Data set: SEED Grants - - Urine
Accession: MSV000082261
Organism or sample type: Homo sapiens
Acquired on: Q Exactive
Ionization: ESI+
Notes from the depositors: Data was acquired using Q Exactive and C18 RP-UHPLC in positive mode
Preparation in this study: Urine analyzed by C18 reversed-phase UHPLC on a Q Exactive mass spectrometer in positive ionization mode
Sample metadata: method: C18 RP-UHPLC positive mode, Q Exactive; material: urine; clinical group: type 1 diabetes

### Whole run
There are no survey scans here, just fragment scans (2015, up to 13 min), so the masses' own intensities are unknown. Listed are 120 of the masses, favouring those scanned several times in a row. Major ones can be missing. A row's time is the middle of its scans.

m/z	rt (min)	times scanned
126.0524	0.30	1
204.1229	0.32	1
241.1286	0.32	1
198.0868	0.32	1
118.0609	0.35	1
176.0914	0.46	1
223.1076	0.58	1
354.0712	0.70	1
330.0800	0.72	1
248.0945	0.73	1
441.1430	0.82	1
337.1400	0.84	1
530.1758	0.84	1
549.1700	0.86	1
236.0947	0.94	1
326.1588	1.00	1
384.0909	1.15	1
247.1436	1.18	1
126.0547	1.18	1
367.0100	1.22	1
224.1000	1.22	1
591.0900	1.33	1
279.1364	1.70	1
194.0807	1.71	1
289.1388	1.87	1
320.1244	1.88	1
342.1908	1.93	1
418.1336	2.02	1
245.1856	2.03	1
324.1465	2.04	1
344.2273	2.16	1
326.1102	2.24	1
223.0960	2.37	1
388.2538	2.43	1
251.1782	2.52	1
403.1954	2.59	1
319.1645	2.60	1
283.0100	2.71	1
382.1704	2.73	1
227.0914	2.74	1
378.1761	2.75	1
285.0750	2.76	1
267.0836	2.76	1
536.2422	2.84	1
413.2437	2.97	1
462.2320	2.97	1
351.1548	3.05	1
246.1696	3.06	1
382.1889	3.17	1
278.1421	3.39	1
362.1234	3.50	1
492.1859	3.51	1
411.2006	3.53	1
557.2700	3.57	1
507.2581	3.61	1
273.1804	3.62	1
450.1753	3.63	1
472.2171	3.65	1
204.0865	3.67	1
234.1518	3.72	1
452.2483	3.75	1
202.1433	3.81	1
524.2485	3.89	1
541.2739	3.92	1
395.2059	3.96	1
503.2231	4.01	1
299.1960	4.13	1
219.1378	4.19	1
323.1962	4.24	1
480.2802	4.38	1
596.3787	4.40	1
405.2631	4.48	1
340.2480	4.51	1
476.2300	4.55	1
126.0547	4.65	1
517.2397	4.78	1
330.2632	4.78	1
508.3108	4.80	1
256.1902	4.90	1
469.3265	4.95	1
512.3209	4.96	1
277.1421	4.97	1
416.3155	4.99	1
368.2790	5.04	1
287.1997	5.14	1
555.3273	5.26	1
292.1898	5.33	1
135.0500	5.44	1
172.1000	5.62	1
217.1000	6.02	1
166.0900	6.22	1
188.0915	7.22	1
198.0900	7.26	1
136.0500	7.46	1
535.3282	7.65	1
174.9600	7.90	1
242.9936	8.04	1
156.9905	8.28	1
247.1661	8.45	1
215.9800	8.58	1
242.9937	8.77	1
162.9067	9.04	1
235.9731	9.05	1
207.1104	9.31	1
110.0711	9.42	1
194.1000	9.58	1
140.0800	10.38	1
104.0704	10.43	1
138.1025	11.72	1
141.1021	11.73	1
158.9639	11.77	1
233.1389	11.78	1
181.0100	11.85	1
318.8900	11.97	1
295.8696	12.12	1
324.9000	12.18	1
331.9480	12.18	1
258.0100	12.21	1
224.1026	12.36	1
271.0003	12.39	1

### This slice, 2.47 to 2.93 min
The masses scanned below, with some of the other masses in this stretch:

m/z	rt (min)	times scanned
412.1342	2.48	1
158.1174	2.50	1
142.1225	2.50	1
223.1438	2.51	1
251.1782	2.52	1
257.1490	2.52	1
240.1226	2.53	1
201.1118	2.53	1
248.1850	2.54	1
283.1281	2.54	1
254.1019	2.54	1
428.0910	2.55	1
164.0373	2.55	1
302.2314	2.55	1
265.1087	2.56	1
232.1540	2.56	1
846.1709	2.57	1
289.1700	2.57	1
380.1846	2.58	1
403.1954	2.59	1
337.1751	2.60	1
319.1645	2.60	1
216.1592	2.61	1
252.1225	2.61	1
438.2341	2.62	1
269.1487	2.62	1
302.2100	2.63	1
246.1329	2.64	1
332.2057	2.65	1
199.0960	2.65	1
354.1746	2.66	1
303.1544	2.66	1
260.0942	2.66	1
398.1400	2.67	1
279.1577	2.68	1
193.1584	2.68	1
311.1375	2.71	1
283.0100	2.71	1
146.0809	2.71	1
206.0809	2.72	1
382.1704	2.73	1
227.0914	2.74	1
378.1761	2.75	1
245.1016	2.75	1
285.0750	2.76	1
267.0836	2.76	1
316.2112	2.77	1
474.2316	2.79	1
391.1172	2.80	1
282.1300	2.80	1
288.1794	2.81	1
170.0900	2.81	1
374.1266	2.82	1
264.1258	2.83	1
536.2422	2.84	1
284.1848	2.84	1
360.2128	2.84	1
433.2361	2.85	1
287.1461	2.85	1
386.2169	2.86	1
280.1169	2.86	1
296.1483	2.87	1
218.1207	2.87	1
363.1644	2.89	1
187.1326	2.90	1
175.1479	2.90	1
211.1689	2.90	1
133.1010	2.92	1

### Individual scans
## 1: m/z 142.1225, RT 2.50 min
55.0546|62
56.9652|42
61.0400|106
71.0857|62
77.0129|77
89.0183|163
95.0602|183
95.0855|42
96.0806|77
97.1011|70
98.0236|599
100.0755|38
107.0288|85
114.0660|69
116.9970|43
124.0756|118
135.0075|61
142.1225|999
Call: Likely formula C8H15NO ([M+H]+, ion C8H16NO+).

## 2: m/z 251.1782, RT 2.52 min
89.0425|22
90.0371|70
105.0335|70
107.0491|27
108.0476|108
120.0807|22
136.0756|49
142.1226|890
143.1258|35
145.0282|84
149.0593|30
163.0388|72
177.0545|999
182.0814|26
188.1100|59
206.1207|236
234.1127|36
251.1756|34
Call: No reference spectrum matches. No confident formula. Losses from the precursor: C2H7N to 206.1207.

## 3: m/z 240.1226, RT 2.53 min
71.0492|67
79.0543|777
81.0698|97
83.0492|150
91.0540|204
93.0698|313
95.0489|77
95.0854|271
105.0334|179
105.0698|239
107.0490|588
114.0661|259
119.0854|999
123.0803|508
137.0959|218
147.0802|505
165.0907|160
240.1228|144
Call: Composition C12H18NO4+; not identified further. Confidence 1.00. Likely class: Carboxylic acids and derivatives.
Annotated peaks:
  71.0492 C4H7O+
  79.0543 C6H7+
  81.0698 C6H9+
  83.0492 C5H7O+
  91.0540 C7H7+
  93.0698 C7H9+
  95.0489 C6H7O+
  95.0854 C7H11+
  105.0334 C7H5O+
  105.0698 C8H9+
  107.0490 C7H7O+
  119.0854 C9H11+
  123.0803 C8H11O+
  137.0959 C9H13O+
  147.0802 C10H11O+ (C2H7NO3 lost)
  165.0907 C10H13O2+ (C2H5NO2 lost)
  240.1228 C12H18NO4+ (precursor)

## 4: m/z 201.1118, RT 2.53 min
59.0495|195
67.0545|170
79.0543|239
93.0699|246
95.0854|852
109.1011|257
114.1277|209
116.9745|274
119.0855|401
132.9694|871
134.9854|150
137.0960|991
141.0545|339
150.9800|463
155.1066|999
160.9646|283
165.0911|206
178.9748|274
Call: Likely formula C10H16O4 ([M+H]+, ion C10H17O4+). Confidence 0.91.
Annotated peaks:
  59.0495 C3H7O+
  67.0545 C5H7+
  79.0543 C6H7+
  93.0699 C7H9+
  95.0854 C7H11+
  109.1011 C8H13+ (C2H4O4 lost)
  119.0855 C9H11+
  137.0960 C9H13O+ (CH2O2 + H2O lost)
  141.0545 C7H9O3+ (C3H8O lost)
  155.1066 C9H15O2+ (CH2O2 lost)
  165.0911 C10H13O2+ (2 H2O lost)

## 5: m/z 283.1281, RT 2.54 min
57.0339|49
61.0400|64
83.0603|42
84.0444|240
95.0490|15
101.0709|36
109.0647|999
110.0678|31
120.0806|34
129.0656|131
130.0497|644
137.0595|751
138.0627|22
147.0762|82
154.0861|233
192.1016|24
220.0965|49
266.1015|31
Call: Level 3: related to the [M+H]+ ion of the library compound, CC=CC=CC(=O)NC(CCC(N)=O)C(=O)O, with +C2H2O (+42.0106 Da). Ion C13H19N2O5+, neutral C13H18N2O5. The formula is firmer than the structure.
Annotated peaks:
  57.0339 C3H5O+
  83.0603 C4H7N2+
  84.0444 C4H6NO+
  95.0490 C6H7O+
  101.0709 C4H9N2O+
  109.0647 C7H9O+
  129.0656 C5H9N2O2+
  130.0497 C5H8NO3+
  137.0595 C8H9O2+
  147.0762 C5H11N2O3+
  154.0861 C8H12NO2+
  266.1015 C13H16NO5+ (NH3 lost)

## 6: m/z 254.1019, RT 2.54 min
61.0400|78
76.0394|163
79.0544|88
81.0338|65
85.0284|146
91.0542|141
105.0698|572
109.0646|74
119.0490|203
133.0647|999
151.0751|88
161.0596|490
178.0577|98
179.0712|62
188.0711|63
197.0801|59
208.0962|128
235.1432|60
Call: Likely formula C12H15NO5 ([M+H]+, ion C12H16NO5+). Confidence 0.81. Likely class: Carboxylic acids and derivatives.
Annotated peaks:
  76.0394 C2H6NO2+
  79.0544 C6H7+
  81.0338 C5H5O+
  85.0284 C4H5O2+
  91.0542 C7H7+
  105.0698 C8H9+
  109.0646 C7H9O+
  119.0490 C8H7O+
  133.0647 C9H9O+
  151.0751 C9H11O2+
  161.0596 C10H9O2+ (C2H7NO3 lost)
  188.0711 C11H10NO2+
  197.0801 C10H13O4+ (C2H3NO lost)
  208.0962 C11H14NO3+ (CH2O2 lost)

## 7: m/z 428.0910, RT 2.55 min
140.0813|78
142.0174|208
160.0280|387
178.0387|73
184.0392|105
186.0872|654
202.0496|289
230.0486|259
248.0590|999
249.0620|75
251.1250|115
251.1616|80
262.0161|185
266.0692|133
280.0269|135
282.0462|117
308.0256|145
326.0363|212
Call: Reads as calcium adduct ion (CaC16H24N2O7S+). Confidence 0.58.

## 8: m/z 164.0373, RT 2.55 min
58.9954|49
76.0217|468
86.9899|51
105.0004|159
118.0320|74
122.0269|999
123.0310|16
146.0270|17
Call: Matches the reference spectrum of N-acetyl-l-cysteine. Formula C5H9NO3S, ion [M+H]+, structure CC(=O)NC(CS)C(=O)O. Compound class: Organic acids and derivatives > Carboxylic acids and derivatives.
Annotated peaks:
  58.9954 C2H3S+
  76.0217 C2H6NS+ (C3H4O3 lost)
  86.9899 C3H3OS+ (C2H7NO2 lost)
  105.0004 C3H5O2S+ (C2H5NO lost)
  118.0320 C4H8NOS+ (CH2O2 lost)
  122.0269 C3H8NO2S+ (C2H2O lost)
  146.0270 C5H8NO2S+ (H2O lost)

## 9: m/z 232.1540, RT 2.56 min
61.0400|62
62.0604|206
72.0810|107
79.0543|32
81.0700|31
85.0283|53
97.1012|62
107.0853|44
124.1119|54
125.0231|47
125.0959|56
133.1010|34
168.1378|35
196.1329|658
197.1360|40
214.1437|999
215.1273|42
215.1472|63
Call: Composition C11H22NO4+; not identified further. Confidence 1.00. Likely class: Hydroxy acids and derivatives.
Annotated peaks:
  62.0604 C2H8NO+
  72.0810 C4H10N+
  85.0283 C4H5O2+
  97.1012 C7H13+
  107.0853 C8H11+
  124.1119 C8H14N+
  125.0231 C6H5O3+
  125.0959 C8H13O+
  196.1329 C11H18NO2+ (2 H2O lost)
  214.1437 C11H20NO3+ (H2O lost)
  215.1273 C11H19O4+ (NH3 lost)

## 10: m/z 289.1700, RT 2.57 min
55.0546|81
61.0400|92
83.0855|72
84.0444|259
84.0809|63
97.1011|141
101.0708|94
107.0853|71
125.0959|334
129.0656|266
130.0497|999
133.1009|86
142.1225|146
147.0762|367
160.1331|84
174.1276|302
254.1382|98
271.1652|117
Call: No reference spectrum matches. No confident formula. Small ions: 160.1331 C8H18NO2+, 142.1225 C8H16NO+, 133.1009 C10H13+, 129.0656 C5H9N2O2+, 107.0853 C8H11+, 101.0708 C4H9N2O+, 97.1011 C7H13+, 84.0809 C5H10N+, 84.0444 C4H6NO+, 83.0855 C6H11+, 55.0546 C4H7+.

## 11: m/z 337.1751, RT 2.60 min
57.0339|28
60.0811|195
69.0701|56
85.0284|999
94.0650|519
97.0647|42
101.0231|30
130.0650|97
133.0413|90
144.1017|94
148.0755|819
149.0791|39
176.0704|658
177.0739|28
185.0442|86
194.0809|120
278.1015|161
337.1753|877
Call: Likely formula C17H24N2O5 ([M+H]+, ion C17H25N2O5+). Confidence 0.90.
Structure candidates for C17H24N2O5 [M+H]+, most likely first:
  C[N+](C)(C)CC(CC(=O)[O-])OC(=O)CCC(=O)Nc1ccccc1 (in silico) (22%)
  none of these (78%)
Annotated peaks:
  60.0811 C3H10N+
  69.0701 C5H9+
  85.0284 C4H5O2+
  94.0650 C6H8N+
  97.0647 C6H9O+
  130.0650 C9H8N+
  144.1017 C7H14NO2+
  148.0755 C9H10NO+
  176.0704 C10H10NO2+
  185.0442 C8H9O5+
  194.0809 C10H12NO3+
  278.1015 C14H16NO5+ (C3H9N lost)
  337.1753 C17H25N2O5+ (precursor)

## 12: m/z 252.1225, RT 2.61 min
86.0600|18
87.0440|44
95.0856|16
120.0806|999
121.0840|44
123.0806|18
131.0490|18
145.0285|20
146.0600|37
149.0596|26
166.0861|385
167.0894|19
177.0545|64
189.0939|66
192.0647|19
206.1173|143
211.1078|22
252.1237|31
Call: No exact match. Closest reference: 3-hydroxypentanoyl phenylalanine, CCC(O)CC(=O)NC(Cc1ccccc1)C(=O)O ([M+H]+ 266.1387), shifted by -14.0157 (-CH2). Ion C13H18NO4+, neutral C13H17NO4. Reads as one CH2 fewer (demethylated form or lower homolog). The formula is firmer than the structure.
Annotated peaks:
  87.0440 C4H7O2+
  120.0806 C8H10N+
  131.0490 C9H7O+
  146.0600 C9H8NO+
  149.0596 C9H9O2+
  166.0861 C9H12NO2+ (C4H6O2 lost)
  192.0647 C10H10NO3+ (C3H8O lost)
  206.1173 C12H16NO2+ (CH2O2 lost)
  252.1237 C13H18NO4+ (precursor)

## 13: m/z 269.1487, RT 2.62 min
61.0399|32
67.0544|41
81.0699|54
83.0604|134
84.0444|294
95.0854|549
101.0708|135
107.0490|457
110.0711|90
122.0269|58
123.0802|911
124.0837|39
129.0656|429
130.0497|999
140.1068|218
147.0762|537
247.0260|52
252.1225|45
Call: Comes out with scan 12, and together they fit one molecule, C13H17NO4, as [M+H]+ there and [M+NH4]+ here. The ion is then C13H21N2O4+.
Annotated peaks:
  67.0544 C5H7+
  81.0699 C6H9+
  83.0604 C4H7N2+
  84.0444 C4H6NO+
  95.0854 C7H11+
  101.0708 C4H9N2O+
  107.0490 C7H7O+
  123.0802 C8H11O+
  129.0656 C5H9N2O2+
  130.0497 C5H8NO3+
  140.1068 C8H14NO+
  147.0762 C5H11N2O3+
  252.1225 C13H18NO4+ (NH3 lost)

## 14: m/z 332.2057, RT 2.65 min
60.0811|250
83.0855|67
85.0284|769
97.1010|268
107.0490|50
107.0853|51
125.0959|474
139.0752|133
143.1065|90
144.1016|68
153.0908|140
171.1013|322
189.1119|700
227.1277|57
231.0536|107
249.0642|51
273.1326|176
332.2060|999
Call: Level 3: CAR 9:1;O2 | C16H29NO6 | [M+H]+.
Annotated peaks:
  60.0811 C3H10N+
  83.0855 C6H11+
  85.0284 C4H5O2+
  97.1010 C7H13+
  107.0490 C7H7O+
  107.0853 C8H11+
  125.0959 C8H13O+
  139.0752 C8H11O2+
  143.1065 C8H15O2+
  144.1016 C7H14NO2+
  153.0908 C9H13O2+
  171.1013 C9H15O3+
  189.1119 C9H17O4+
  227.1277 C12H19O4+
  273.1326 C13H21O6+ (C3H9N lost)
  332.2060 C16H30NO6+ (precursor)

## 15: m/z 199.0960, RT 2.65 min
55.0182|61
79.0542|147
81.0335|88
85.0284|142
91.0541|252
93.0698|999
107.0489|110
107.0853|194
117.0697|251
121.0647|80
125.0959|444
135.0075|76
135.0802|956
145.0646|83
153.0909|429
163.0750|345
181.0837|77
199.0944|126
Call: Composition C10H15O4+; not identified further. Confidence 1.00.
Annotated peaks:
  55.0182 C3H3O+
  79.0542 C6H7+
  81.0335 C5H5O+
  85.0284 C4H5O2+
  91.0541 C7H7+
  93.0698 C7H9+
  107.0489 C7H7O+ (C3H8O3 lost)
  107.0853 C8H11+ (C2H4O4 lost)
  117.0697 C9H9+
  121.0647 C8H9O+ (C2H6O3 lost)
  125.0959 C8H13O+ (C2H2O3 lost)
  135.0802 C9H11O+ (CH2O2 + H2O lost)
  145.0646 C10H9O+ (3 H2O lost)
  153.0909 C9H13O2+ (CH2O2 lost)
  163.0750 C10H11O2+ (2 H2O lost)
  199.0944 C10H15O4+ (precursor)

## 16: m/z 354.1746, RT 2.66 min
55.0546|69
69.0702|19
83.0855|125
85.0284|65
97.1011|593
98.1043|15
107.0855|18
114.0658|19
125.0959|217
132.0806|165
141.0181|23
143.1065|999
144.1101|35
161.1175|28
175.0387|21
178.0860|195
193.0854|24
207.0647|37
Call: Likely formula C14H24O9 ([M+NH4]+, ion C14H28NO9+). Confidence 0.99.
Annotated peaks:
  55.0546 C4H7+
  83.0855 C6H11+
  85.0284 C4H5O2+
  97.1011 C7H13+
  125.0959 C8H13O+
  143.1065 C8H15O2+
  178.0860 C10H12NO2+

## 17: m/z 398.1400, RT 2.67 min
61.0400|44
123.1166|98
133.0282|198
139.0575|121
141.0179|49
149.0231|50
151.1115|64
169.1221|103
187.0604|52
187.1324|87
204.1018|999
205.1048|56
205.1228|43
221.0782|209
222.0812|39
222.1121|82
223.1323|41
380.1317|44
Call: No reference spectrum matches. Candidate ion formulas, none certain: C14H28N3O6S2+, score 0.26. Small ions: 169.1221 C10H17O2+, 151.1115 C10H15O+, 123.1166 C9H15+.

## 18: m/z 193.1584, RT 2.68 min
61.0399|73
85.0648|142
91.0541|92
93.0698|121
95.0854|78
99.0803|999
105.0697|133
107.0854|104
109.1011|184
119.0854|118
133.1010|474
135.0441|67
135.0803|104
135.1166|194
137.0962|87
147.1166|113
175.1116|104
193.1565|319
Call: Composition C13H21O+; not identified further. Confidence 1.00.
Annotated peaks:
  85.0648 C5H9O+
  91.0541 C7H7+
  93.0698 C7H9+
  95.0854 C7H11+ (C6H10O lost)
  99.0803 C6H11O+ (C7H10 lost)
  105.0697 C8H9+ (C5H12O lost)
  107.0854 C8H11+ (C5H10O lost)
  109.1011 C8H13+ (C5H8O lost)
  119.0854 C9H11+ (C4H10O lost)
  133.1010 C10H13+ (C3H8O lost)
  135.0803 C9H11O+ (C4H10 lost)
  135.1166 C10H15+ (C3H6O lost)
  137.0962 C9H13O+ (C4H8 lost)
  147.1166 C11H15+ (C2H6O lost)
  193.1565 C13H21O+ (precursor)

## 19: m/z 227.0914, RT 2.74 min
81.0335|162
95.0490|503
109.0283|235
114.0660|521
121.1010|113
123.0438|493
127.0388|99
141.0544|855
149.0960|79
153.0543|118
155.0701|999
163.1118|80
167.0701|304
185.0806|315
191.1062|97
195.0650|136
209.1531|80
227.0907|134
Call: Composition C11H15O5+; not identified further. Confidence 0.98.
Annotated peaks:
  81.0335 C5H5O+
  95.0490 C6H7O+
  109.0283 C6H5O2+
  121.1010 C9H13+
  123.0438 C7H7O2+
  127.0388 C6H7O3+
  141.0544 C7H9O3+ (C4H6O2 lost)
  149.0960 C10H13O+ (CH2O4 lost)
  153.0543 C8H9O3+ (C3H6O2 lost)
  155.0701 C8H11O3+ (C3H4O2 lost)
  167.0701 C9H11O3+ (C2H4O2 lost)
  185.0806 C9H13O4+ (C2H2O lost)
  195.0650 C10H11O4+ (CH4O lost)
  227.0907 C11H15O5+ (precursor)

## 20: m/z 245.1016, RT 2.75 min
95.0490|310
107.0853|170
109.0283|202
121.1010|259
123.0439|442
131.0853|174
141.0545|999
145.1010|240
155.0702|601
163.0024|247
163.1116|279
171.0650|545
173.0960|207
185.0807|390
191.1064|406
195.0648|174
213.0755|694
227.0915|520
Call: Composition C11H17O6+; not identified further. Confidence 0.98.
Annotated peaks:
  95.0490 C6H7O+
  107.0853 C8H11+
  109.0283 C6H5O2+
  121.1010 C9H13+
  123.0439 C7H7O2+
  131.0853 C10H11+
  141.0545 C7H9O3+
  155.0702 C8H11O3+ (C3H6O3 lost)
  171.0650 C8H11O4+ (C3H6O2 lost)
  185.0807 C9H13O4+ (C2H4O2 lost)
  195.0648 C10H11O4+
  213.0755 C10H13O5+ (CH4O lost)
  227.0915 C11H15O5+ (H2O lost)

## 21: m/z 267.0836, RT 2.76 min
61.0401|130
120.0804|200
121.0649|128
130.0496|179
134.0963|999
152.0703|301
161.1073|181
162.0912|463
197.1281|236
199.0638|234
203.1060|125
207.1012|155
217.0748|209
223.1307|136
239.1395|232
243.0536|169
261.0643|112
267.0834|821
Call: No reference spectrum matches. No confident formula. Small ions: 130.0496 C5H8NO3+, 121.0649 C8H9O+, 120.0804 C8H10N+.

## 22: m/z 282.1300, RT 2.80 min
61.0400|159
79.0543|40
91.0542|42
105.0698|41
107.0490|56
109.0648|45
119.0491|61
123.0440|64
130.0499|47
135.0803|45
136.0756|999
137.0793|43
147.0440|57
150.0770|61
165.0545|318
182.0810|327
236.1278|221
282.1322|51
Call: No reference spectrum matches. No confident formula. Small ions: 150.0770 C6H8N5+.

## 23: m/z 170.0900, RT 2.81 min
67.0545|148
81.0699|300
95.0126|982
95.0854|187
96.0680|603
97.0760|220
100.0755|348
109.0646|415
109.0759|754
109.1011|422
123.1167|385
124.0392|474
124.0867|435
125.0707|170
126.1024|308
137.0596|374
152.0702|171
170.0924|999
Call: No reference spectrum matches. No confident formula. Small ions: 100.0755 C5H10NO+.

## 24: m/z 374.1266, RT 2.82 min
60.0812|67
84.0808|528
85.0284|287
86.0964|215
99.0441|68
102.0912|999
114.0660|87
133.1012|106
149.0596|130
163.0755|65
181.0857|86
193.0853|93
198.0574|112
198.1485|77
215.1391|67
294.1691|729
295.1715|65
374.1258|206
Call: Likely formula C16H23NO7S ([M+H]+, ion C16H24NO7S+). Confidence 0.90.
Structure candidates for C16H23NO7S [M+H]+, most likely first:
  O=C(CCCCc1ccc(O)c(OS(=O)(=O)O)c1)N1CCC(O)CC1 (46%)
  O=C(CCCCc1ccc(O)c(OS(=O)(=O)O)c1)N1CCCC(O)C1 (in silico) (3%)
  none of these (51%)
Annotated peaks:
  60.0812 C3H10N+
  84.0808 C5H10N+
  85.0284 C4H5O2+
  86.0964 C5H12N+
  99.0441 C5H7O2+
  102.0912 C5H12NO+
  133.1012 C10H13+
  149.0596 C9H9O2+
  163.0755 C10H11O2+
  181.0857 C10H13O3+
  193.0853 C11H13O3+
  198.0574 C9H12NO2S+
  198.1485 C11H20NO2+
  294.1691 C16H24NO4+ (SO3 lost)
  374.1258 C16H24NO7S+ (precursor)

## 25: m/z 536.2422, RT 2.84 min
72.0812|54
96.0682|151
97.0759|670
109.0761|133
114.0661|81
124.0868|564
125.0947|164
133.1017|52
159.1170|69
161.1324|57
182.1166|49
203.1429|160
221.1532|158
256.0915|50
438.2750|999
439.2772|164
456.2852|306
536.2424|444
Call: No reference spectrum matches. Candidate ion formulas, none certain: C26H38N3O7S+, score 0.08. Losses from the precursor: SO3 to 456.2852. Small ions: 161.1324 C12H17+, 159.1170 C12H15+, 133.1017 C10H13+, 124.0868 C6H10N3+, 114.0661 C4H8N3O+, 109.0761 C6H9N2+, 97.0759 C5H9N2+, 72.0812 C4H10N+.

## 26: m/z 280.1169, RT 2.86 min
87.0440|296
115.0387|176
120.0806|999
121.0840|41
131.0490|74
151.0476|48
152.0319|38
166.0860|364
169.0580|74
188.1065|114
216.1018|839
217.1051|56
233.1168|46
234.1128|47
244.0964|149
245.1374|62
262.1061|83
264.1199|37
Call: Likely formula C14H17NO5 ([M+H]+, ion C14H18NO5+). Confidence 0.96. Likely class: Carboxylic acids and derivatives.
Structure candidates for C14H17NO5 [M+H]+, most likely first:
  5-[[(1S)-1-carboxy-2-phenylethyl]amino]-5-oxopentanoic acid, O=C(O)CCCC(=O)NC(Cc1ccccc1)C(=O)O (14%)
  CC(CC(=O)NC(Cc1ccccc1)C(=O)O)C(=O)O (in silico) (4%)
  CC(CC(=O)O)C(=O)NC(Cc1ccccc1)C(=O)O (in silico) (4%)
  none of these (78%)
Annotated peaks:
  87.0440 C4H7O2+
  115.0387 C5H7O3+
  120.0806 C8H10N+
  131.0490 C9H7O+
  166.0860 C9H12NO2+
  188.1065 C12H14NO+ (C2H4O4 lost)
  216.1018 C13H14NO2+ (CH2O2 + H2O lost)
  234.1128 C13H16NO3+ (CH2O2 lost)
  244.0964 C14H14NO3+ (2 H2O lost)
  262.1061 C14H16NO4+ (H2O lost)

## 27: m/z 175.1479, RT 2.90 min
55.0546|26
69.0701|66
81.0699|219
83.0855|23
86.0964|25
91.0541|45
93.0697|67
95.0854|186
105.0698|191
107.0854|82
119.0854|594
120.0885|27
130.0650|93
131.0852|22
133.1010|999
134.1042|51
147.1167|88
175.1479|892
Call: Composition C13H19+; not identified further. Confidence 1.00.
Structure candidates for C13H20O [M+H-H2O]+, most likely first:
  2,5,5-trimethyl-1,3,6,7-tetrahydronaphthalen-2-ol, CC1(O)CC=C2C(=CCCC2(C)C)C1 (12%)
  CC1=CC2=CC(O)CC(C)(C)C2CC1 (in silico) (3%)
  none of these (85%)
Annotated peaks:
  69.0701 C5H9+
  81.0699 C6H9+ (C7H10 lost)
  91.0541 C7H7+ (C6H12 lost)
  93.0697 C7H9+ (C6H10 lost)
  95.0854 C7H11+ (C6H8 lost)
  105.0698 C8H9+ (C5H10 lost)
  107.0854 C8H11+ (C5H8 lost)
  119.0854 C9H11+ (C4H8 lost)
  133.1010 C10H13+ (C3H6 lost)
  147.1167 C11H15+ (C2H4 lost)
  175.1479 C13H19+ (precursor)

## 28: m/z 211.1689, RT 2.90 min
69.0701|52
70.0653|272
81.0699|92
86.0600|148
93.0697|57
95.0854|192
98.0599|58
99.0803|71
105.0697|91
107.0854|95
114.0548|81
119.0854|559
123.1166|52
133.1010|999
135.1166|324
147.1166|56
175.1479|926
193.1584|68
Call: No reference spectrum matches. No confident formula. Losses from the precursor: 2 H2O to 175.1479. Small ions: 135.1166 C10H15+, 123.1166 C9H15+, 107.0854 C8H11+, 99.0803 C6H11O+, 95.0854 C7H11+, 93.0697 C7H9+, 81.0699 C6H9+, 69.0701 C5H9+.

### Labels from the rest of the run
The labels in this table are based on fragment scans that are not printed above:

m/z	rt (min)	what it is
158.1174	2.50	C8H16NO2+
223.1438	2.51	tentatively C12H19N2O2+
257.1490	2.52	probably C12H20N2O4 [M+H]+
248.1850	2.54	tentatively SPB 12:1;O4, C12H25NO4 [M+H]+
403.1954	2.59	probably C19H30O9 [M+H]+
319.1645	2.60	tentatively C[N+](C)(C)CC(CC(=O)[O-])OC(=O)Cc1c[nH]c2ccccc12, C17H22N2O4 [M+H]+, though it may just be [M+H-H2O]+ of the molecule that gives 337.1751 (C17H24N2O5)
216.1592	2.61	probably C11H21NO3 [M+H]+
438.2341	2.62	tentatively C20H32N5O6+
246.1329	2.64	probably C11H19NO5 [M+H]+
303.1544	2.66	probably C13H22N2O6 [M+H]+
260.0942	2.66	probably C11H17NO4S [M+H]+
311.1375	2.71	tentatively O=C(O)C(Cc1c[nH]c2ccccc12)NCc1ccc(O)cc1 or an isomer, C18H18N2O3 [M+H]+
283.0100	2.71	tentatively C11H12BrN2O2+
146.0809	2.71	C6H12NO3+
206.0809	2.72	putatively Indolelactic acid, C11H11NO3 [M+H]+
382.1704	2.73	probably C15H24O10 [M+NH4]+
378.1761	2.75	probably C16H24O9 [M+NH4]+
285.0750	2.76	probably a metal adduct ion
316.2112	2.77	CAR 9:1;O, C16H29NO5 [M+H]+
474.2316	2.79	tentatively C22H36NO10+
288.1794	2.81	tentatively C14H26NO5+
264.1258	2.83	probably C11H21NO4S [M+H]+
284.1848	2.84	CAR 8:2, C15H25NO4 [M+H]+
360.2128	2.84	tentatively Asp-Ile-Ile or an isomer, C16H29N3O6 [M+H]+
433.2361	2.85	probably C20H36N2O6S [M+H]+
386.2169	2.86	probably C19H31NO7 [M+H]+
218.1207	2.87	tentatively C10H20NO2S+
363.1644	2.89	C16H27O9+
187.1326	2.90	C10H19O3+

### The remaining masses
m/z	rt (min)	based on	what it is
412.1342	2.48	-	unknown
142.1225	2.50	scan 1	probably C8H15NO [M+H]+
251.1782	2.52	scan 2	unknown
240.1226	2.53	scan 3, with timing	probably [M+H-NH3]+ of the molecule that gives 257.1490 (C12H20N2O4)
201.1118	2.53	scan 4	probably C10H16O4 [M+H]+
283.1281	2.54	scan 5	probably C13H18N2O5 [M+H]+
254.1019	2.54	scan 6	probably C12H15NO5 [M+H]+
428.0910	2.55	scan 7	probably a calcium adduct ion
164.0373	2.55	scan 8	putatively N-acetyl-l-cysteine, C5H9NO3S [M+H]+
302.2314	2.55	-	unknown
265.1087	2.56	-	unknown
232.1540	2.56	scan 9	C11H22NO4+
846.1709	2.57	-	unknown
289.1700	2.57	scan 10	unknown
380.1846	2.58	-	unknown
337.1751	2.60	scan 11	probably C17H24N2O5 [M+H]+
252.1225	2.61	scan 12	probably C13H17NO4 [M+H]+
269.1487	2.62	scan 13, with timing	probably [M+NH4]+ of the molecule that gives 252.1225 (C13H17NO4)
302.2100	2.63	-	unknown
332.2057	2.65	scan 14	CAR 9:1;O2, C16H29NO6 [M+H]+
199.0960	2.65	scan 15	C10H15O4+
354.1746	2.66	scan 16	probably C14H24O9 [M+NH4]+
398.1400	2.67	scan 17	unknown
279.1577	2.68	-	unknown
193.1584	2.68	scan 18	C13H21O+
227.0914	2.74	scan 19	C11H15O5+
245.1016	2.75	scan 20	C11H17O6+
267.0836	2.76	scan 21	unknown
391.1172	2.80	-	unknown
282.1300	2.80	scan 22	unknown
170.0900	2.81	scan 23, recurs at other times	unknown (perhaps background, or a peak's tail)
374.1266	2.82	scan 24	probably C16H23NO7S [M+H]+
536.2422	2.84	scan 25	unknown
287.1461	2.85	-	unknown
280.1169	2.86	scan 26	probably C14H17NO5 [M+H]+
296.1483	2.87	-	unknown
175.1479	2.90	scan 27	C13H19+
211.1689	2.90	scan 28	unknown
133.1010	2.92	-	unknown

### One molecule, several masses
- At 2.52 min, 2 masses probably come from one molecule, C12H20N2O4: 257.1490 [M+H]+ and 240.1226 [M+H-NH3]+.
- At 2.61 min, 2 masses probably come from one molecule, C13H17NO4: 252.1225 [M+H]+ and 269.1487 [M+NH4]+.